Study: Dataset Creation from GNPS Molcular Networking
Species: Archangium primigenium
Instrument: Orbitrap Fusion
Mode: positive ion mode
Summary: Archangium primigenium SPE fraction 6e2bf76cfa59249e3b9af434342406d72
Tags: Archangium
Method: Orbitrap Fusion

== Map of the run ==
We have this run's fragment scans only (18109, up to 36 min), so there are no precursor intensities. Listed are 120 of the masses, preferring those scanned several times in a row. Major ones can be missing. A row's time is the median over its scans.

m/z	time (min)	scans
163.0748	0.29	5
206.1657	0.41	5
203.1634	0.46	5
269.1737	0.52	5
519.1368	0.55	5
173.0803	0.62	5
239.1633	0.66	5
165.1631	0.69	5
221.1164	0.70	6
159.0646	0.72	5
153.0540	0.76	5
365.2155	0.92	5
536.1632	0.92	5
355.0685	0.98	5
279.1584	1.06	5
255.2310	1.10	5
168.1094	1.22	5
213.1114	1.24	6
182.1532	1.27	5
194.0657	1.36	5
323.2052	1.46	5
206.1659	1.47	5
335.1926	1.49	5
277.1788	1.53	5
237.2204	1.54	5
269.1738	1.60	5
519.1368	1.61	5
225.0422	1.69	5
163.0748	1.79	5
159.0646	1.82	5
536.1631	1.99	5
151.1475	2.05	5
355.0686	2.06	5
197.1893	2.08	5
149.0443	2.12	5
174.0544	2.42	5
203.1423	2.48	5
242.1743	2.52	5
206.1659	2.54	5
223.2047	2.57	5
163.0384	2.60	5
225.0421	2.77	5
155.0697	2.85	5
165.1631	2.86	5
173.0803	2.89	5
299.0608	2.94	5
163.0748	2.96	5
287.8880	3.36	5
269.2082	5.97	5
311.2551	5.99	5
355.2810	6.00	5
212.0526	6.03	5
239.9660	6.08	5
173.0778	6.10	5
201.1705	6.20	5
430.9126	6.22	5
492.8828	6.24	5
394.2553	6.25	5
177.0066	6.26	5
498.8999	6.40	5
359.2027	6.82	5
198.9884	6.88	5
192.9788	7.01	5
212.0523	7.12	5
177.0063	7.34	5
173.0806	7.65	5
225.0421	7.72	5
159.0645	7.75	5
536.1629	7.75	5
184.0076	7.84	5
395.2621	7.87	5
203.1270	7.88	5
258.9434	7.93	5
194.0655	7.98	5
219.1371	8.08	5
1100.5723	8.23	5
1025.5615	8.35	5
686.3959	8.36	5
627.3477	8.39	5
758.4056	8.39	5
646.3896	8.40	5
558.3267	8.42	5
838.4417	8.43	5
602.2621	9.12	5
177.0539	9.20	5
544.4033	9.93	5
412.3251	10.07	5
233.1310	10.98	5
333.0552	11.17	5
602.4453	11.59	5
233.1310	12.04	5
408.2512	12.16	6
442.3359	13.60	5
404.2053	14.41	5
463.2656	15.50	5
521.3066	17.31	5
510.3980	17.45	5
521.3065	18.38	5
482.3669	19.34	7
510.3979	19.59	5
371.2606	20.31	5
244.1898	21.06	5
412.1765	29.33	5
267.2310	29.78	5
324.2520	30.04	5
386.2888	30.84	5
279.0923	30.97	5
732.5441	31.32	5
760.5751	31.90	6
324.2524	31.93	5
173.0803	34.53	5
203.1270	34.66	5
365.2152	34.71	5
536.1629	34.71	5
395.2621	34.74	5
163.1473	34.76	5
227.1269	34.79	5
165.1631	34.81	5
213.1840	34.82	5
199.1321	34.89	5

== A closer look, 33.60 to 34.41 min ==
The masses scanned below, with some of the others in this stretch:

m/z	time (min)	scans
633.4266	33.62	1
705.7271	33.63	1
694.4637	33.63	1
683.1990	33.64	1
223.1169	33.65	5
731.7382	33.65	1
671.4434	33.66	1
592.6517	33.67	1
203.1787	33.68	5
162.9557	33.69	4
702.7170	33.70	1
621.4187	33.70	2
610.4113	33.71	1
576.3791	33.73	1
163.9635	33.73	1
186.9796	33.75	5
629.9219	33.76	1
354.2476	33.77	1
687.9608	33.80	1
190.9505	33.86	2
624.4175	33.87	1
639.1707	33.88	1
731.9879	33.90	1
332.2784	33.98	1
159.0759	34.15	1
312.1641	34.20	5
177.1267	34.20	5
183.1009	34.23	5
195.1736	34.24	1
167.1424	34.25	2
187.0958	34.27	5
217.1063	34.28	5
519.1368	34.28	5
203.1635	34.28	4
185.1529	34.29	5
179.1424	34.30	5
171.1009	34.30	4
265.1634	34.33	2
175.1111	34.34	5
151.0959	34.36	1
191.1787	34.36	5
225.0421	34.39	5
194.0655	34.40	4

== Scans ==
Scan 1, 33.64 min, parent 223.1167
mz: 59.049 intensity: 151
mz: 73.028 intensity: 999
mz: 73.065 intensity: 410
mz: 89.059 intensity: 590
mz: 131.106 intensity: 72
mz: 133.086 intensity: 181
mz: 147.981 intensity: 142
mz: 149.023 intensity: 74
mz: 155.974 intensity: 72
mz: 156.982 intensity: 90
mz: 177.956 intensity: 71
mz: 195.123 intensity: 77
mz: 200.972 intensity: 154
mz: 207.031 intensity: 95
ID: Tentatively 2-[2-[2-(2-hydroxyethoxy)ethoxy]ethoxy]ethyl formate, O=COCCOCCOCCOCCO (C9H18O6, [M+H]+).
Peaks:
  195.123 C8H19O5+ (loss of CO)
  131.106 C7H15O2+ (loss of C2H4O4)
  89.059 C4H9O2+
  73.065 C4H9O+
  73.028 C3H5O2+
  59.049 C3H7O+
Possible structures for C9H18O6 [M+H]+ (probability):
  2-[2-[2-(2-hydroxyethoxy)ethoxy]ethoxy]ethyl formate, O=COCCOCCOCCOCCO: 50%
  something else: 50%

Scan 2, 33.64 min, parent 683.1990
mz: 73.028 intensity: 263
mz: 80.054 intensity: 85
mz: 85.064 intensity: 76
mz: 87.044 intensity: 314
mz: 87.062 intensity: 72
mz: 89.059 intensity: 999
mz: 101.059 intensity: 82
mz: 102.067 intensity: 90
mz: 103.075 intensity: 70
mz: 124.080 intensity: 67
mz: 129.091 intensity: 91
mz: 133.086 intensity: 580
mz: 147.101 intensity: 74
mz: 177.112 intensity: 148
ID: Small ions: 147.101 C7H15O3+, 129.091 C7H13O2+, 103.075 C5H11O2+, 101.059 C5H9O2+, 89.059 C4H9O2+, 87.044 C4H7O2+, 85.064 C5H9O+, 73.028 C3H5O2+. Possible markers: 89.059 (polyethylene glycol unit). Candidate ion formulas, none certain: C27H39O20+, score 0.42. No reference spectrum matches.

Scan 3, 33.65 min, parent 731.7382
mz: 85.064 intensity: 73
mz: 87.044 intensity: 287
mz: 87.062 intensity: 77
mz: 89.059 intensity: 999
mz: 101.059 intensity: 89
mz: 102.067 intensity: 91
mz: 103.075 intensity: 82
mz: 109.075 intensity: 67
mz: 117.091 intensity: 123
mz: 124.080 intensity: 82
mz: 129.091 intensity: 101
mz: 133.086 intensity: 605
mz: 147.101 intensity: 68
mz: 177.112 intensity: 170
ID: Small ions: 147.101 C7H15O3+, 129.091 C7H13O2+, 117.091 C6H13O2+, 103.075 C5H11O2+, 101.059 C5H9O2+, 89.059 C4H9O2+, 87.044 C4H7O2+, 85.064 C5H9O+. Possible markers: 89.059 (polyethylene glycol unit). No confident formula. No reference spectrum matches.

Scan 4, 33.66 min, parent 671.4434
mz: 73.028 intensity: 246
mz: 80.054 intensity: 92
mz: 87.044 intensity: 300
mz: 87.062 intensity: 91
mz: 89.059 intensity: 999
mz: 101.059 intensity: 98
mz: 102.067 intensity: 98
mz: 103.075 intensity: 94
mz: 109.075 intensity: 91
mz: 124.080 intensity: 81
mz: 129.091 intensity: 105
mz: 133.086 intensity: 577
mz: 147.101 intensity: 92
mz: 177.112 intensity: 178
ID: Small ions: 147.101 C7H15O3+, 129.091 C7H13O2+, 103.075 C5H11O2+, 101.059 C5H9O2+, 89.059 C4H9O2+, 87.044 C4H7O2+, 73.028 C3H5O2+. Possible markers: 89.059 (polyethylene glycol unit). No confident formula. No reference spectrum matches.

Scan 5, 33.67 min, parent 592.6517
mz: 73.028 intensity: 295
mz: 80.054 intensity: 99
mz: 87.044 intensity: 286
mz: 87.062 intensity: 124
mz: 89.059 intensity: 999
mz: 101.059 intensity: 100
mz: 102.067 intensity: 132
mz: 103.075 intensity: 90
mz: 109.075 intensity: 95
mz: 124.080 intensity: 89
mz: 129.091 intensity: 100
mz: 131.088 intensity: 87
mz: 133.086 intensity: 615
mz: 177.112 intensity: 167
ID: Small ions: 129.091 C7H13O2+, 103.075 C5H11O2+, 101.059 C5H9O2+, 89.059 C4H9O2+, 87.044 C4H7O2+, 73.028 C3H5O2+. Possible markers: 89.059 (polyethylene glycol unit). No confident formula. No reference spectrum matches.

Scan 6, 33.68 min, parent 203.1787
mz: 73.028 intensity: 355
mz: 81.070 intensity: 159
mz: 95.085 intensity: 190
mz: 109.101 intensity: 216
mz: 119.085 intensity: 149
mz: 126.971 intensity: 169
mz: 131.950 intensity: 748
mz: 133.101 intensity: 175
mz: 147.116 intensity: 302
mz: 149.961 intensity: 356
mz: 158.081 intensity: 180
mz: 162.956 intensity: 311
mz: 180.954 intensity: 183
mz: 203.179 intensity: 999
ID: Composition C15H23+; not identified further. Much of the strong signal is not assigned to this ion.

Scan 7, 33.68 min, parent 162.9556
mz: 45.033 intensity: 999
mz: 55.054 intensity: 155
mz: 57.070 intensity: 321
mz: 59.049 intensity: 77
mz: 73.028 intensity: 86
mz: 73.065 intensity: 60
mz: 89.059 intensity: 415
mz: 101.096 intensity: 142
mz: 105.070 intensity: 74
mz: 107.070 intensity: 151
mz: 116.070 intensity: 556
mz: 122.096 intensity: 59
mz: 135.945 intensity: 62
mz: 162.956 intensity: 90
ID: No confident formula. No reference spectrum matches.

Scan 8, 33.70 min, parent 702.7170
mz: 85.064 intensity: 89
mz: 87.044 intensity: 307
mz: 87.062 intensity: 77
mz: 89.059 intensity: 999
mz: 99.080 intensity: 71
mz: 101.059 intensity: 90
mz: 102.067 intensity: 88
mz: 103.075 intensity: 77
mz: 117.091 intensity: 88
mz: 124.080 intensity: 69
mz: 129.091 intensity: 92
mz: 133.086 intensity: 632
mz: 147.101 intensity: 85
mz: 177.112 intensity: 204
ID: Small ions: 147.101 C7H15O3+, 129.091 C7H13O2+, 117.091 C6H13O2+, 103.075 C5H11O2+, 101.059 C5H9O2+, 99.080 C6H11O+, 89.059 C4H9O2+, 87.044 C4H7O2+, 85.064 C5H9O+. Possible markers: 89.059 (polyethylene glycol unit). No confident formula. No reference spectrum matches.

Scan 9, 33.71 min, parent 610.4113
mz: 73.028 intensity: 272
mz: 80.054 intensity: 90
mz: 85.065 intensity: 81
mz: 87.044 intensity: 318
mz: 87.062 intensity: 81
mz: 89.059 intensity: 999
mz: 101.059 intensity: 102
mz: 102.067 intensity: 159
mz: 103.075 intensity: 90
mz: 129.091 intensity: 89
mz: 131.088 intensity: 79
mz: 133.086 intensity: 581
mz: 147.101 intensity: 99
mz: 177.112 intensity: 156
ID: Small ions: 147.101 C7H15O3+, 129.091 C7H13O2+, 103.075 C5H11O2+, 101.059 C5H9O2+, 89.059 C4H9O2+, 87.044 C4H7O2+, 85.065 C5H9O+, 73.028 C3H5O2+. Possible markers: 89.059 (polyethylene glycol unit). No confident formula. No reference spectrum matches.

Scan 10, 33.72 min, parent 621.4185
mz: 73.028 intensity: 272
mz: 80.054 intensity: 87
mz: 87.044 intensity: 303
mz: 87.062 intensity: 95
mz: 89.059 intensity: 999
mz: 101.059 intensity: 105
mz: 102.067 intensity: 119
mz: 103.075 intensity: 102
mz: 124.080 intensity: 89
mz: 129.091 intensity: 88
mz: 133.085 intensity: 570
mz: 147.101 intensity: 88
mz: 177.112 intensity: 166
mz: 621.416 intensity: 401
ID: Tentative composition C30H62NaO11+. Another ion of the same compound would help confirm this.
Peaks:
  621.416 precursor
  177.112 C8H17O4+
  147.101 C7H15O3+
  129.091 C7H13O2+
  103.075 C5H11O2+
  101.059 C5H9O2+
  89.059 C4H9O2+
  87.044 C4H7O2+
  73.028 C3H5O2+

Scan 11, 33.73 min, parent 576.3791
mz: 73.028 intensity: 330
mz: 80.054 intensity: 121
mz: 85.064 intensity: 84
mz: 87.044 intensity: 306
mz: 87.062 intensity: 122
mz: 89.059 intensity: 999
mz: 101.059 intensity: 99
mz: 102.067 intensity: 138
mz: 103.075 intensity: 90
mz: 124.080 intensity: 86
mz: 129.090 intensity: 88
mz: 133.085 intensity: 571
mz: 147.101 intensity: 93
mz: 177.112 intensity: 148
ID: Small ions: 147.101 C7H15O3+, 129.090 C7H13O2+, 103.075 C5H11O2+, 101.059 C5H9O2+, 89.059 C4H9O2+, 87.044 C4H7O2+, 85.064 C5H9O+, 73.028 C3H5O2+. Possible markers: 89.059 (polyethylene glycol unit). No confident formula. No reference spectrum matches.

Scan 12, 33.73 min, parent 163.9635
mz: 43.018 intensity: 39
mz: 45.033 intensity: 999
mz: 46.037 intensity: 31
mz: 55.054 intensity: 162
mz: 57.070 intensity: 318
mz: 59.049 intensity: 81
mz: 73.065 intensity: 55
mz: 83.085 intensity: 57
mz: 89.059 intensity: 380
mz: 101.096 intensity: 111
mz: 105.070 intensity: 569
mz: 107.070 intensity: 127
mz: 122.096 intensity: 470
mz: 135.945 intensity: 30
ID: No confident formula. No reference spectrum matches.

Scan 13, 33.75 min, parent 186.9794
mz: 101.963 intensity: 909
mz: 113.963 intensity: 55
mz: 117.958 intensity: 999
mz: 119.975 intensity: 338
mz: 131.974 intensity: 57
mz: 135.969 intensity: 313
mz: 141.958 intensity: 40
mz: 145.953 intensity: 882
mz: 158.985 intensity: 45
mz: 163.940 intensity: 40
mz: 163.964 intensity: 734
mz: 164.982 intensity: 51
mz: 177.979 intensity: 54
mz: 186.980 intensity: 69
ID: Reads as inorganic or metal-containing ion.

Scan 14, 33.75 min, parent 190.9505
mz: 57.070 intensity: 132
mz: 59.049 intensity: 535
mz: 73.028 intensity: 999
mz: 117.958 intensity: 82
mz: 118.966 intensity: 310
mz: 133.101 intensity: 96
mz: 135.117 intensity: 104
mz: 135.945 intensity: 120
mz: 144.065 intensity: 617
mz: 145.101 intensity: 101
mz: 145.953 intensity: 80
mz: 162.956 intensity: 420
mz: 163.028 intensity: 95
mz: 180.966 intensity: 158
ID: Precursor loses CO to 162.956. No confident formula. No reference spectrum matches.

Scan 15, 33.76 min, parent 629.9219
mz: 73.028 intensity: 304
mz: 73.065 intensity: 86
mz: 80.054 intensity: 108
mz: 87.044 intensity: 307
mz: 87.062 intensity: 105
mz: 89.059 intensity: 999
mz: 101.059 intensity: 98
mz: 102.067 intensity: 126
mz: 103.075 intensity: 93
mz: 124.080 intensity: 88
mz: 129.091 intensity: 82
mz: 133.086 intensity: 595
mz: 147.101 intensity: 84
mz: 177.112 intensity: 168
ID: Small ions: 147.101 C7H15O3+, 129.091 C7H13O2+, 103.075 C5H11O2+, 101.059 C5H9O2+, 89.059 C4H9O2+, 87.044 C4H7O2+, 73.065 C4H9O+, 73.028 C3H5O2+. Possible markers: 89.059 (polyethylene glycol unit). No confident formula. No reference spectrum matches.

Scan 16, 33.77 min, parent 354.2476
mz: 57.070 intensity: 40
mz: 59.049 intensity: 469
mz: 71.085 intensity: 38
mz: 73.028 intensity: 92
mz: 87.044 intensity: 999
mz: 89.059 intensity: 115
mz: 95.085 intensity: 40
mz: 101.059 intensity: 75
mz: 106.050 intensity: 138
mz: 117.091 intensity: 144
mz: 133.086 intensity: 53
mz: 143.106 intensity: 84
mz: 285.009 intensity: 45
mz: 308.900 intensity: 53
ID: Tentative composition C16H36NO7+.
Peaks:
  143.106 C8H15O2+
  117.091 C6H13O2+
  101.059 C5H9O2+
  95.085 C7H11+
  89.059 C4H9O2+
  87.044 C4H7O2+
  73.028 C3H5O2+
  59.049 C3H7O+

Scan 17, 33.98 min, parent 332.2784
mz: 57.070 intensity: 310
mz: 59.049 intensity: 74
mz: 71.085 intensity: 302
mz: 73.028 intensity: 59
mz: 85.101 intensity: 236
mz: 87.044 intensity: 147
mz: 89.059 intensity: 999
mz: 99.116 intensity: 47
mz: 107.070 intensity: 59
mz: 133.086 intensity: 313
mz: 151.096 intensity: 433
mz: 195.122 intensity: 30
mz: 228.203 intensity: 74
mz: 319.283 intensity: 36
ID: Composition C18H38NO4+; not identified further. Another ion of the same compound would help confirm this.
Peaks:
  151.096 C6H15O4+
  107.070 C4H11O3+
  99.116 C7H15+
  87.044 C4H7O2+
  85.101 C6H13+
  73.028 C3H5O2+
  71.085 C5H11+
  59.049 C3H7O+
  57.070 C4H9+

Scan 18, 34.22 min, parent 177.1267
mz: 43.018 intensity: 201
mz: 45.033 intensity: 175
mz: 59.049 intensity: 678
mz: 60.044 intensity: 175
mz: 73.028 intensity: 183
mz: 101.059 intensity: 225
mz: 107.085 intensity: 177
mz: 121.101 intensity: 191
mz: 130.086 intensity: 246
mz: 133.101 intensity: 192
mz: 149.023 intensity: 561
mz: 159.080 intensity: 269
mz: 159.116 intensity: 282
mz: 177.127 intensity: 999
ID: Composition C12H17O+; not identified further.
Peaks:
  177.127 precursor
  159.116 C12H15+ (loss of H2O)
  121.101 C9H13+ (loss of C3H4O)
  107.085 C8H11+ (loss of C4H6O)
  59.049 C3H7O+
  45.033 C2H5O+
  43.018 C2H3O+

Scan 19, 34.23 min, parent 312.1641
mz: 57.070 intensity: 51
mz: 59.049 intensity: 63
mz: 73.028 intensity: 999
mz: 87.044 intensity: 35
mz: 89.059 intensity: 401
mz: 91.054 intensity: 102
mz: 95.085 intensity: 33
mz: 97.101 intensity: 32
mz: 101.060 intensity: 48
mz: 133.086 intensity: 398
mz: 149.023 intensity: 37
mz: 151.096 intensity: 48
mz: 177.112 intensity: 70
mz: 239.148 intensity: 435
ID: C12H26NO8+; most likely C12H22O8 as [M+NH4]+. No structure assigned.
Peaks:
  239.148 C10H23O6+ (loss of C2H3NO2)
  177.112 C8H17O4+
  151.096 C6H15O4+
  101.060 C5H9O2+
  91.054 C7H7+
  89.059 C4H9O2+
  73.028 C3H5O2+
  59.049 C3H7O+
  57.070 C4H9+
Possible structures for C12H22O8 [M+NH4]+ (probability):
  O=COCCOCCOCCOCCOCCOC=O (in silico): 14%
  O=C(O)CCOCCOCCOCCOCCC(=O)O: 7%
  something else: 79%

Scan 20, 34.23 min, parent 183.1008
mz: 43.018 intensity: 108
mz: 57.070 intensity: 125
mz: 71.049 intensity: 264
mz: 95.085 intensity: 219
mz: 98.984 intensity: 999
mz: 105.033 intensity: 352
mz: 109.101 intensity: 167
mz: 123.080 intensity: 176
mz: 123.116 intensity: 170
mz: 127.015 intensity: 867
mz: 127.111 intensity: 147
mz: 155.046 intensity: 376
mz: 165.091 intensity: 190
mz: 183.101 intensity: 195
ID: C10H15O3+; most likely C10H14O3 as [M+H]+. No structure assigned.

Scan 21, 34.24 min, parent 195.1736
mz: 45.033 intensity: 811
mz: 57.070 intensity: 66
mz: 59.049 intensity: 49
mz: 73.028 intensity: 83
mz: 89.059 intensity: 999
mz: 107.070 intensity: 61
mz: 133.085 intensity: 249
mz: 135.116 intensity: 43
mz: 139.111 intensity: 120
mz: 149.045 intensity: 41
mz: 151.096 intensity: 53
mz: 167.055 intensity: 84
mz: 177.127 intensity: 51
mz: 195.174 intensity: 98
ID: C13H23O+; most likely C13H22O as [M+H]+. No structure assigned.

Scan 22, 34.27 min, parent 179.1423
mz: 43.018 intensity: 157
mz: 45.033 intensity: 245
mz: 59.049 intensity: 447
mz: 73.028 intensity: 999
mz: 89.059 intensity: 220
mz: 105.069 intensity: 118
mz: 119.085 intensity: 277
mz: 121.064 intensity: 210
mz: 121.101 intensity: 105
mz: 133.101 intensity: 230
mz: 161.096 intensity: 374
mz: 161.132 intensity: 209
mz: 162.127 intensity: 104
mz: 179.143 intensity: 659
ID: C12H19O+; most likely C12H18O as [M+H]+. No structure assigned.
Peaks:
  179.143 precursor
  161.132 C12H17+ (loss of H2O)
  121.101 C9H13+ (loss of C3H6O)
  121.064 C8H9O+ (loss of C4H10)
  119.085 C9H11+ (loss of C3H8O)
  105.069 C8H9+ (loss of C4H10O)
  59.049 C3H7O+
  45.033 C2H5O+
  43.018 C2H3O+

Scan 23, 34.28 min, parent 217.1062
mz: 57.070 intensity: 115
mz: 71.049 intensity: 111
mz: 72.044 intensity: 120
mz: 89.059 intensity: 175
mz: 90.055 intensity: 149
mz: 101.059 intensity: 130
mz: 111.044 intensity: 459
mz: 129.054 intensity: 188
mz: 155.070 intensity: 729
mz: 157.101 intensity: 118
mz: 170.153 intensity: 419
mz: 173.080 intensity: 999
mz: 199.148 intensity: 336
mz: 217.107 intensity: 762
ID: Tentative composition C10H17O5+.
Peaks:
  217.107 precursor
  173.080 C8H13O4+ (loss of C2H4O)
  155.070 C8H11O3+ (loss of C2H6O2)
  129.054 C6H9O3+ (loss of C4H8O2)
  111.044 C6H7O2+
  101.059 C5H9O2+
  89.059 C4H9O2+
  71.049 C4H7O+
  57.070 C4H9+
Possible structures (probability):
  Lactone G (AA-DEG), O=C1CCCCC(=O)OCCOCCO1 as [M+H]+: 11%
  bis(2-hydroxyethyl) hexanedioate, O=C(CCCCC(=O)OCCO)OCCO as [M+H-H2O]+: 3%
  something else: 86%

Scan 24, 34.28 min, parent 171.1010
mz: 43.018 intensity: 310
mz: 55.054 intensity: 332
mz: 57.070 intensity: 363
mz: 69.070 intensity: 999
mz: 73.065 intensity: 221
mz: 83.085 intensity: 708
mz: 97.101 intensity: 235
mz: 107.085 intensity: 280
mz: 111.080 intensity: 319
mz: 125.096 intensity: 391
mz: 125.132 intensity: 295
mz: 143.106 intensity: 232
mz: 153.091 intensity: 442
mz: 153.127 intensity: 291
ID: C9H15O3+; most likely C9H14O3 as [M+H]+. No structure assigned.
Peaks:
  153.091 C9H13O2+ (loss of H2O)
  143.106 C8H15O2+ (loss of CO)
  125.096 C8H13O+ (loss of CH2O2)
  111.080 C7H11O+ (loss of C2H4O2)
  107.085 C8H11+ (loss of CH2O2 + H2O)
  97.101 C7H13+ (loss of C2H2O3)
  83.085 C6H11+ (loss of C3H4O3)
  73.065 C4H9O+ (loss of C5H6O2)
  69.070 C5H9+
  57.070 C4H9+
  55.054 C4H7+
  43.018 C2H3O+

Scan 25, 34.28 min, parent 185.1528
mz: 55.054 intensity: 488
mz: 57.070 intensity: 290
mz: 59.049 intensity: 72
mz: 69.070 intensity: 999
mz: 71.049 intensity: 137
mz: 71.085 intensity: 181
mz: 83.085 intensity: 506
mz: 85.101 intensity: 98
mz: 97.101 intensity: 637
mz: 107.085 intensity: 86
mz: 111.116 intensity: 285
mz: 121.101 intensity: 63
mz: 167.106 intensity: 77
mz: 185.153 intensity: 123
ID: C11H21O2+; most likely C11H20O2 as [M+H]+. No structure assigned.
Peaks:
  185.153 precursor
  121.101 C9H13+
  111.116 C8H15+ (loss of C3H6O2)
  107.085 C8H11+
  97.101 C7H13+ (loss of C4H8O2)
  85.101 C6H13+
  83.085 C6H11+
  71.085 C5H11+
  71.049 C4H7O+
  69.070 C5H9+
  59.049 C3H7O+
  57.070 C4H9+
  55.054 C4H7+

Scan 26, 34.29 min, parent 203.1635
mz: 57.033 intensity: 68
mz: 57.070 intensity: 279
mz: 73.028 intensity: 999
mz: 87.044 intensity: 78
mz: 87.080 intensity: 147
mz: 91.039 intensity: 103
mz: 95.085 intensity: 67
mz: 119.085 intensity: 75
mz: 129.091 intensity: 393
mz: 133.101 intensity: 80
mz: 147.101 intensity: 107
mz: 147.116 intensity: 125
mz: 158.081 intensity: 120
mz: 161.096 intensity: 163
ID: C11H23O3+; most likely C11H22O3 as [M+H]+. No structure assigned.
Peaks:
  147.101 C7H15O3+ (loss of C4H8)
  129.091 C7H13O2+ (loss of C4H10O)
  119.085 C9H11+
  95.085 C7H11+
  91.039 C3H7O3+
  87.080 C5H11O+
  87.044 C4H7O2+
  73.028 C3H5O2+
  57.070 C4H9+
  57.033 C3H5O+

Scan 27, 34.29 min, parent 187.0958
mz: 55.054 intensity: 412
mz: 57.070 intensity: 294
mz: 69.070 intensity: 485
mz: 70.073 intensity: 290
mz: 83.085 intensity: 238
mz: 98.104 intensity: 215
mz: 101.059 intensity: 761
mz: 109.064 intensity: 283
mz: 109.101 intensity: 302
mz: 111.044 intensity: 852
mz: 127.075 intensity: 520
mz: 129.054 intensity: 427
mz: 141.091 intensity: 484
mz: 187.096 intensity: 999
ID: Composition C9H15O4+; not identified further.
Peaks:
  187.096 precursor
  141.091 C8H13O2+ (loss of CH2O2)
  129.054 C6H9O3+ (loss of C3H6O)
  127.075 C7H11O2+ (loss of C2H4O2)
  111.044 C6H7O2+ (loss of C3H8O2)
  109.101 C8H13+ (loss of CH2O4)
  109.064 C7H9O+ (loss of C2H6O3)
  101.059 C5H9O2+ (loss of C4H6O2)
  83.085 C6H11+
  69.070 C5H9+
  57.070 C4H9+
  55.054 C4H7+

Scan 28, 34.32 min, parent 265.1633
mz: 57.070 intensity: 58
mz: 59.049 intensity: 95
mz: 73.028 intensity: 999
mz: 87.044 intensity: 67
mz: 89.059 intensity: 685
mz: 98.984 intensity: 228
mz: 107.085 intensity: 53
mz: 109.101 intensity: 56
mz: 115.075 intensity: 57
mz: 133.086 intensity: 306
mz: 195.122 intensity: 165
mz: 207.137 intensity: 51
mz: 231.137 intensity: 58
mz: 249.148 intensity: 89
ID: C12H25O6+; most likely C12H24O6 as [M+H]+. No structure assigned.
Peaks:
  195.122 C8H19O5+ (loss of C4H6O)
  115.075 C6H11O2+
  109.101 C8H13+
  107.085 C8H11+
  89.059 C4H9O2+
  87.044 C4H7O2+
  73.028 C3H5O2+
  59.049 C3H7O+
  57.070 C4H9+

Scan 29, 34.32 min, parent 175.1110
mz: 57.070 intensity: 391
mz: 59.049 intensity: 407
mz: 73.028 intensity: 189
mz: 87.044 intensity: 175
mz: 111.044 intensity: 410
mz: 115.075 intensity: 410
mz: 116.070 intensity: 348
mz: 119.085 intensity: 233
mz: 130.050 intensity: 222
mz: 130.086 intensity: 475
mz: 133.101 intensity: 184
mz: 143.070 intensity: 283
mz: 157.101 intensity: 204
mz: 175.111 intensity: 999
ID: Tentative composition C12H15O+.

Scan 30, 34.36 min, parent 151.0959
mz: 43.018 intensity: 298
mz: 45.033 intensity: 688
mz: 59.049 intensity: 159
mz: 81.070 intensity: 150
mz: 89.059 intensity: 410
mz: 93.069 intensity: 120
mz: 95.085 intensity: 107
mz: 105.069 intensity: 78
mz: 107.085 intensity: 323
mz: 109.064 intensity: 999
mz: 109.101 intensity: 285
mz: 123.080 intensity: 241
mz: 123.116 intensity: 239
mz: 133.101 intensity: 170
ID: C6H15O4+; most likely C6H14O4 as [M+H]+. No structure assigned.

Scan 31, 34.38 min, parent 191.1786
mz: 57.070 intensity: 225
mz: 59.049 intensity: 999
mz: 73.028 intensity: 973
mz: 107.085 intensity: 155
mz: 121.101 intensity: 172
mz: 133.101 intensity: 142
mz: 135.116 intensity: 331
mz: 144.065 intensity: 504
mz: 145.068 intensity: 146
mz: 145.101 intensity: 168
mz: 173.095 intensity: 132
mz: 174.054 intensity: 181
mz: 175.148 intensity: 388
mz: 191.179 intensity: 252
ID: Composition C14H23+; not identified further. Another ion of the same compound would help confirm this. Much of the strong signal is not assigned to this ion.

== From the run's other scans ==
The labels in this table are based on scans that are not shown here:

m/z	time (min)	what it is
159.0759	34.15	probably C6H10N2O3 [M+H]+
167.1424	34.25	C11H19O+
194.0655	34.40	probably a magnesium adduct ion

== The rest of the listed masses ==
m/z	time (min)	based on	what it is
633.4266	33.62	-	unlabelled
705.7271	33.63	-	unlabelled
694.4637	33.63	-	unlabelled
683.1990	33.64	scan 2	unlabelled
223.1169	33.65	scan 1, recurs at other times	tentatively 2-[2-[2-(2-hydroxyethoxy)ethoxy]ethoxy]ethyl formate, C9H18O6 [M+H]+, usually a lab contaminant (perhaps background, or a peak's tail)
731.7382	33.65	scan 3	unlabelled
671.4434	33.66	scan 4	unlabelled
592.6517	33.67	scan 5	unlabelled
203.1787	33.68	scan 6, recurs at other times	probably C15H23+ (the spectrum may be mixed) (perhaps background, or a peak's tail)
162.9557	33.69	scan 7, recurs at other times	unlabelled (perhaps background, or a peak's tail)
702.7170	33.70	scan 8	unlabelled
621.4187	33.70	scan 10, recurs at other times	tentatively C30H62NaO11+ (perhaps background, or a peak's tail)
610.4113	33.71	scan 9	unlabelled
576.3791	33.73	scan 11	unlabelled
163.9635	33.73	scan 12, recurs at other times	unlabelled (perhaps background, or a peak's tail)
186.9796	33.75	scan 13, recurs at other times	probably an inorganic or metal-containing ion (perhaps background, or a peak's tail)
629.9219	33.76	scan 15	unlabelled
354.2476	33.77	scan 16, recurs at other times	tentatively C16H36NO7+ (perhaps background, or a peak's tail)
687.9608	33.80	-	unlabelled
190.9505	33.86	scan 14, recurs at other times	unlabelled (perhaps background, or a peak's tail)
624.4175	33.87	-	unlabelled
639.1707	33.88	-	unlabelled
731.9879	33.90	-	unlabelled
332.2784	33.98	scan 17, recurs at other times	probably C18H38NO4+ (perhaps background, or a peak's tail)
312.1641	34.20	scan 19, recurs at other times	probably C12H22O8 [M+NH4]+ (perhaps background, or a peak's tail)
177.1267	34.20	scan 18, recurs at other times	C12H17O+ (perhaps background, or a peak's tail)
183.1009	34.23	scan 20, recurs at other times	probably C10H14O3 [M+H]+ (perhaps background, or a peak's tail)
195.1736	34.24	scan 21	probably C13H22O [M+H]+
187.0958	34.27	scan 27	C9H15O4+
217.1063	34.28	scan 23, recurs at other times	tentatively C10H17O5+ (perhaps background, or a peak's tail)
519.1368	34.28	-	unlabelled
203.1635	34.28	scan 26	probably C11H22O3 [M+H]+
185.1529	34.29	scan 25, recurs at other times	probably C11H20O2 [M+H]+ (perhaps background, or a peak's tail)
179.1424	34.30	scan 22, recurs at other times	probably C12H18O [M+H]+ (perhaps background, or a peak's tail)
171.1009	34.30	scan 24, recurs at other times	probably C9H14O3 [M+H]+ (perhaps background, or a peak's tail)
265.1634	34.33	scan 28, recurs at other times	probably C12H24O6 [M+H]+ (perhaps background, or a peak's tail)
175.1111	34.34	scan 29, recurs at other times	tentatively C12H15O+ (perhaps background, or a peak's tail)
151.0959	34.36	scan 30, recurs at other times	probably C6H14O4 [M+H]+ (perhaps background, or a peak's tail)
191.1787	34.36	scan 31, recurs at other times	probably C14H23+ (the spectrum may be mixed) (perhaps background, or a peak's tail)
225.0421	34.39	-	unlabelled